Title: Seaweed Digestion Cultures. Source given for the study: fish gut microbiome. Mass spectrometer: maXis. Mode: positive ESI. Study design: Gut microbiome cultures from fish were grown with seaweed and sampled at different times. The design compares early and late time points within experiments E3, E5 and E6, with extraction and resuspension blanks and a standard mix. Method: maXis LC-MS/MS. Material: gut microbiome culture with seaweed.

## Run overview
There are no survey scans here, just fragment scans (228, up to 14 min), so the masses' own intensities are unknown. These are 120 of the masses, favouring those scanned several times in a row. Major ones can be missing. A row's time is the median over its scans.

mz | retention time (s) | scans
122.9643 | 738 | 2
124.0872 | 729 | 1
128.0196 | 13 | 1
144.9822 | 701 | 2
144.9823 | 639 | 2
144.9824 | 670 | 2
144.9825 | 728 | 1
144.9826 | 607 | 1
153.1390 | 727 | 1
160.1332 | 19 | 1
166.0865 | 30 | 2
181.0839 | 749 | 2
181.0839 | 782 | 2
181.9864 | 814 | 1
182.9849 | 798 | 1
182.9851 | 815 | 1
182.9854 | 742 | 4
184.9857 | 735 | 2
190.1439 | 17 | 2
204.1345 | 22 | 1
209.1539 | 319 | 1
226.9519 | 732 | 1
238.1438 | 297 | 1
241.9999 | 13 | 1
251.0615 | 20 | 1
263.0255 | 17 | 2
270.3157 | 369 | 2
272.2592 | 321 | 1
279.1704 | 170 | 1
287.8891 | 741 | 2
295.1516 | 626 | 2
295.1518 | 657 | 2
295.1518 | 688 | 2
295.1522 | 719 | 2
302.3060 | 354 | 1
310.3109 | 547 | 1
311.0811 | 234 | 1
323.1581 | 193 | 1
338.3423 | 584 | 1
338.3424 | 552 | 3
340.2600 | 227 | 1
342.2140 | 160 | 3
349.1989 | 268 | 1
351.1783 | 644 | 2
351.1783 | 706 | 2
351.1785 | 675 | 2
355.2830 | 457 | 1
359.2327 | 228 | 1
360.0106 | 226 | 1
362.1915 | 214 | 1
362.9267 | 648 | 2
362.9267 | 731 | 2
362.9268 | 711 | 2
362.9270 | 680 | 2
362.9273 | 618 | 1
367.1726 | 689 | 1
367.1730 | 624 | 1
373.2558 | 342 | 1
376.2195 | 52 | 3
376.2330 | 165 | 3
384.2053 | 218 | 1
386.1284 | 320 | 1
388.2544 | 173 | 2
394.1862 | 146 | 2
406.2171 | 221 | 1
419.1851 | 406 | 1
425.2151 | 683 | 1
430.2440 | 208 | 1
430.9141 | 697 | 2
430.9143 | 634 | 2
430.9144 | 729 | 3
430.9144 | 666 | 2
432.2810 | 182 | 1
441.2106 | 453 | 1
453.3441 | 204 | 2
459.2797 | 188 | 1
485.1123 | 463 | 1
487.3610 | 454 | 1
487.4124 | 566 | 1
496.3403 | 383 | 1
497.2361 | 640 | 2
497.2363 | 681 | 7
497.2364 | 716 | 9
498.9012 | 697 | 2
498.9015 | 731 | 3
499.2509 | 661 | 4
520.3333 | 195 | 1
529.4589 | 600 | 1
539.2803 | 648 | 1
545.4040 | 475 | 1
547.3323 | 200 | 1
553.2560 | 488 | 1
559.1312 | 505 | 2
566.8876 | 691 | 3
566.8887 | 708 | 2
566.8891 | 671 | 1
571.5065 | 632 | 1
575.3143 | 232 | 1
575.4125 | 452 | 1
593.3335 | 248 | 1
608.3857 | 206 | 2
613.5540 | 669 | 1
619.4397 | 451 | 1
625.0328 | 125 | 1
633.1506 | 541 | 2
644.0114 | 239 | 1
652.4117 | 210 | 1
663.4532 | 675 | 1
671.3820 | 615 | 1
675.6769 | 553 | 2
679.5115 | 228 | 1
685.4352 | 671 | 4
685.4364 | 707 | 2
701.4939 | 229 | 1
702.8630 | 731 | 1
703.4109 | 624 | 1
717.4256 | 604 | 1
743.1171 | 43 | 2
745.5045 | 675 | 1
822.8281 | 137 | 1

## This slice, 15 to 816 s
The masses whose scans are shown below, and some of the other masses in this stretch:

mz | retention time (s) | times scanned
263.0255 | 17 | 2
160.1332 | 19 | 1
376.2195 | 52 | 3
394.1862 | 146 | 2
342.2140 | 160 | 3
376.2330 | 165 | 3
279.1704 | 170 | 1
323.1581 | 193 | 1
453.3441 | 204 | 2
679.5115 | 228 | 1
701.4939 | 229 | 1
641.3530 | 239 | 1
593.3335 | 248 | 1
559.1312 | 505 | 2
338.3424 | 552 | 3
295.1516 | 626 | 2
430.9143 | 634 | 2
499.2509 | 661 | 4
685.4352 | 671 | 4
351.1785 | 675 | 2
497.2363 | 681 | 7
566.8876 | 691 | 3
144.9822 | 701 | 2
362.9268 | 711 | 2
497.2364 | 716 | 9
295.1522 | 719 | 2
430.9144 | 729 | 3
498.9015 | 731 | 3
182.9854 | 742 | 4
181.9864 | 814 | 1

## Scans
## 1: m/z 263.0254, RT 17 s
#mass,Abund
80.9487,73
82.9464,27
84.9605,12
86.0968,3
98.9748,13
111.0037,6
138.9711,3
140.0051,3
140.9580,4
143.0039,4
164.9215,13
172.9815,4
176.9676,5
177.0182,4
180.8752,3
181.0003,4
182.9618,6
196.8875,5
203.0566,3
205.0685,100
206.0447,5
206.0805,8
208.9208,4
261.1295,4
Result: Likely inorganic or metal-containing ion.

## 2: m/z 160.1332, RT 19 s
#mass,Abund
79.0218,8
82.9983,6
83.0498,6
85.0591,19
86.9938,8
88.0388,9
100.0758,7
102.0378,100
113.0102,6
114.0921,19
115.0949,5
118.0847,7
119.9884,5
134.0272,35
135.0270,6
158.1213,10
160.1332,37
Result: Tentative composition C8H18NO2+. Much of the strong signal is not assigned to this ion.

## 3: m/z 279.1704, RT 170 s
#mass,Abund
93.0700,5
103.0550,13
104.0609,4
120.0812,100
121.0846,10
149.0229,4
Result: Tentatively 2-[[(2S)-2-amino-3-phenylpropanoyl]amino]hexanoic acid, CCCCC(NC(=O)C(N)Cc1ccccc1)C(=O)O or a related isomer (C15H22N2O3, [M+H]+). Likely class: Carboxylic acids and derivatives.
Peak formulas, by exact mass: m/z 149.0229 C8H5O3+ (loss of C7H18N2) | m/z 120.0812 C8H10N+ (loss of C7H13NO3) | m/z 103.0550 C8H7+ (loss of C7H16N2O3) | m/z 93.0700 C7H9+ (loss of C8H14N2O3)

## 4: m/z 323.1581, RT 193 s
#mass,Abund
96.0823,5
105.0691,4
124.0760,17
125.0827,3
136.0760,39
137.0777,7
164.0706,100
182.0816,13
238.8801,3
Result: Tentative composition C16H23N2O5+.
Peak formulas, by exact mass: m/z 182.0816 C9H12NO3+ (loss of C7H11NO2) | m/z 164.0706 C9H10NO2+ (loss of C7H13NO3) | m/z 136.0760 C8H10NO+ (loss of C8H13NO4) | m/z 124.0760 C7H10NO+ (loss of C9H13NO4) | m/z 105.0691 C8H9+ | m/z 96.0823 C6H10N+

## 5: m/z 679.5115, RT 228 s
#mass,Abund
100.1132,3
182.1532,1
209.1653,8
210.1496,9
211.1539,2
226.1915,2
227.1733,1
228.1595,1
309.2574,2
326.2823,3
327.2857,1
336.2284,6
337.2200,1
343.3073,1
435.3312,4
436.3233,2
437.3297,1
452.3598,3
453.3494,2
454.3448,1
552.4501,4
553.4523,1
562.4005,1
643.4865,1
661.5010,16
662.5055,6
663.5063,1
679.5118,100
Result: Tentatively O=C1CCCCC(=O)NCCCCCCNC(=O)CCCCC(=O)NCCCCCCNC(=O)CCCCC(=O)NCCCCCCN1 (C36H66N6O6, [M+H]+).
Ranked candidates for C36H66N6O6 [M+H]+: O=C1CCCCC(=O)NCCCCCCNC(=O)CCCCC(=O)NCCCCCCNC(=O)CCCCC(=O)NCCCCCCN1: 60% | not listed: 40%
Peak formulas, by exact mass: m/z 679.5118 C36H67N6O6+ precursor | m/z 661.5010 C36H65N6O5+ (loss of H2O) | m/z 562.4005 C30H52N5O5+ (loss of C6H15NO) | m/z 452.3598 C24H46N5O3+ | m/z 437.3297 C26H45O5+ | m/z 343.3073 C18H39N4O2+ | m/z 228.1595 C12H22NO3+ | m/z 226.1915 C12H24N3O+ | m/z 210.1496 C12H20NO2+ | m/z 209.1653 C12H21N2O+ | m/z 100.1132 C6H14N+

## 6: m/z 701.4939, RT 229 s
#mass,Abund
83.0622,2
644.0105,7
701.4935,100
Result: Elutes with scan 5, and the two masses fit one molecule, C36H66N6O6, as [M+H]+ there and [M+Na]+ here. So this ion is probably C36H66N6NaO6+.

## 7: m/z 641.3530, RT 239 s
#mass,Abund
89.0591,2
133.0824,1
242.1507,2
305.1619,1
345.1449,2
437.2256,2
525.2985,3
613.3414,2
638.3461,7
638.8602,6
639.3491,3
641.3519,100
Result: Tentative composition C34H49N4O8+. Another ion of the same compound would help confirm this.

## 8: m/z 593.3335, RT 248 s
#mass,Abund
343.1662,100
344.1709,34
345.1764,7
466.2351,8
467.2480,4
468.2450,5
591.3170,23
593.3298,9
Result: Ion C33H45N4O6+, likely [M+H]+ of C33H44N4O6; structure open. Likely class: Tetrapyrroles and derivatives. This scan alone may not settle the call.
Ranked candidates for C33H44N4O6 [M+H]+: CCC1=C(C)C(=O)NC1CC1=NC(=Cc2[nH]c(CC3NC(=O)C(CC)C3C)c(C)c2CCC(=O)O)C(CCC(=O)O)=C1C (in silico): 10% | CCC=C(C)C(Cc1[nH]c(C=C2N=C(CC3NC(=O)C(C)=C3CC)C(C)=C2CCC(=O)O)c(CCC(=O)O)c1C)NC=O: 3% | not listed: 87%
Peak formulas, by exact mass: m/z 593.3298 C33H45N4O6+ precursor | m/z 343.1662 C19H23N2O4+

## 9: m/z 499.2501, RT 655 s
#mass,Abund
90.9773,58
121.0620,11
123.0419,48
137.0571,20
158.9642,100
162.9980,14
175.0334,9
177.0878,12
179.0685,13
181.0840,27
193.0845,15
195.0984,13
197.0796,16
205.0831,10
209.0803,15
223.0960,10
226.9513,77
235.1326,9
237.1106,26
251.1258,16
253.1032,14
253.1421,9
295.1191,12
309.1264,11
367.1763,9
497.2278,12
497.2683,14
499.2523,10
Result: Tentative composition C23H40NaO10+. Much of the strong signal is not assigned to this ion.

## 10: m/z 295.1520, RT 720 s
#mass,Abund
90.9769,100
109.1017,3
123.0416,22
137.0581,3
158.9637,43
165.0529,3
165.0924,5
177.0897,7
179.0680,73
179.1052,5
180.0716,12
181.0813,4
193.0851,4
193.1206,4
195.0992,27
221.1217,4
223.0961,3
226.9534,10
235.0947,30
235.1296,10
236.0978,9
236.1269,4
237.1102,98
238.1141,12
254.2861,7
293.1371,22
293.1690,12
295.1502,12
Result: Tentative composition C14H24NaO5+.
Ranked candidates for C14H24O5 [M+Na]+: 1,2-bis[(4S)-2,2-dimethyl-1,3-dioxolan-4-yl]but-3-en-2-ol, C=CC(O)(CC1COC(C)(C)O1)C1COC(C)(C)O1: 16% | not listed: 84%
Peak formulas, by exact mass: m/z 295.1502 C14H24NaO5+ precursor | m/z 237.1102 C11H18NaO4+ (loss of C3H6O) | m/z 235.1296 C12H20NaO3+ (loss of C2H4O2) | m/z 235.0947 C11H16NaO4+ (loss of C3H8O) | m/z 195.0992 C9H16NaO3+ (loss of C5H8O2) | m/z 179.1052 C9H16NaO2+ (loss of C5H8O3) | m/z 179.0680 C8H12NaO3+ (loss of C6H12O2) | m/z 177.0897 C9H14NaO2+ (loss of C5H10O3) | m/z 165.0924 C10H13O2+ | m/z 123.0416 C5H8NaO2+ (loss of C9H16O3)

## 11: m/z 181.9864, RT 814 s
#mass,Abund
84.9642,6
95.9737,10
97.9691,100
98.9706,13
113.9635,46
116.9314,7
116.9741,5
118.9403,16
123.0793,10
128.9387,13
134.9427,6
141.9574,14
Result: Likely inorganic or metal-containing ion.

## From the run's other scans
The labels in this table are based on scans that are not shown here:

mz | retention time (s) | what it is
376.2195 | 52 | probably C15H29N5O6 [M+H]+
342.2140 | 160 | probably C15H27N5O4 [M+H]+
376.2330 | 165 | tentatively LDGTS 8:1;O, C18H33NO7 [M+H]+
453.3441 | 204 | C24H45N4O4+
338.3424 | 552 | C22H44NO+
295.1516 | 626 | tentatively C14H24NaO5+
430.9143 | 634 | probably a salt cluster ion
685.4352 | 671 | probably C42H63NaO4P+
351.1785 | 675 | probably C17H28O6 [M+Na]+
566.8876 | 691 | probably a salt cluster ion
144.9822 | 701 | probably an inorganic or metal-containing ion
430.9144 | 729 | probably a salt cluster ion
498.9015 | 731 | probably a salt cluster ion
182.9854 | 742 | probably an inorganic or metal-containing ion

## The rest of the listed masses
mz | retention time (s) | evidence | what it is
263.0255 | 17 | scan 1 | probably an inorganic or metal-containing ion
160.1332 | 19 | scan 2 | tentatively C8H18NO2+ (the spectrum may be mixed)
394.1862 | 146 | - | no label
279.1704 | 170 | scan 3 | tentatively 2-[[(2S)-2-amino-3-phenylpropanoyl]amino]hexanoic acid or an isomer, C15H22N2O3 [M+H]+
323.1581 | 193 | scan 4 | tentatively C16H23N2O5+
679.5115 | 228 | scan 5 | tentatively O=C1CCCCC(=O)NCCCCCCNC(=O)CCCCC(=O)NCCCCCCNC(=O)CCCCC(=O)NCCCCCCN1, C36H66N6O6 [M+H]+, usually a lab contaminant
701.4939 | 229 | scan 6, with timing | probably [M+Na]+ of the molecule that gives 679.5115 (C36H66N6O6), usually a lab contaminant
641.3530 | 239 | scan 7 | tentatively C34H49N4O8+
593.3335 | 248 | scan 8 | probably C33H44N4O6 [M+H]+
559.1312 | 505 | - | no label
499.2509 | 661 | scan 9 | tentatively C23H40NaO10+ (the spectrum may be mixed)
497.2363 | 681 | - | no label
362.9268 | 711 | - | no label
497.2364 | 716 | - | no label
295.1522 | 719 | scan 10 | tentatively C14H24NaO5+
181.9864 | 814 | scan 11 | probably an inorganic or metal-containing ion

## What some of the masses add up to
- At 228 s, 2 masses probably come from one molecule, tentatively O=C1CCCCC(=O)NCCCCCCNC(=O)CCCCC(=O)NCCCCCCNC(=O)CCCCC(=O)NCCCCCCN1 (C36H66N6O6), usually a lab contaminant: 679.5115 [M+H]+ and 701.4939 [M+Na]+.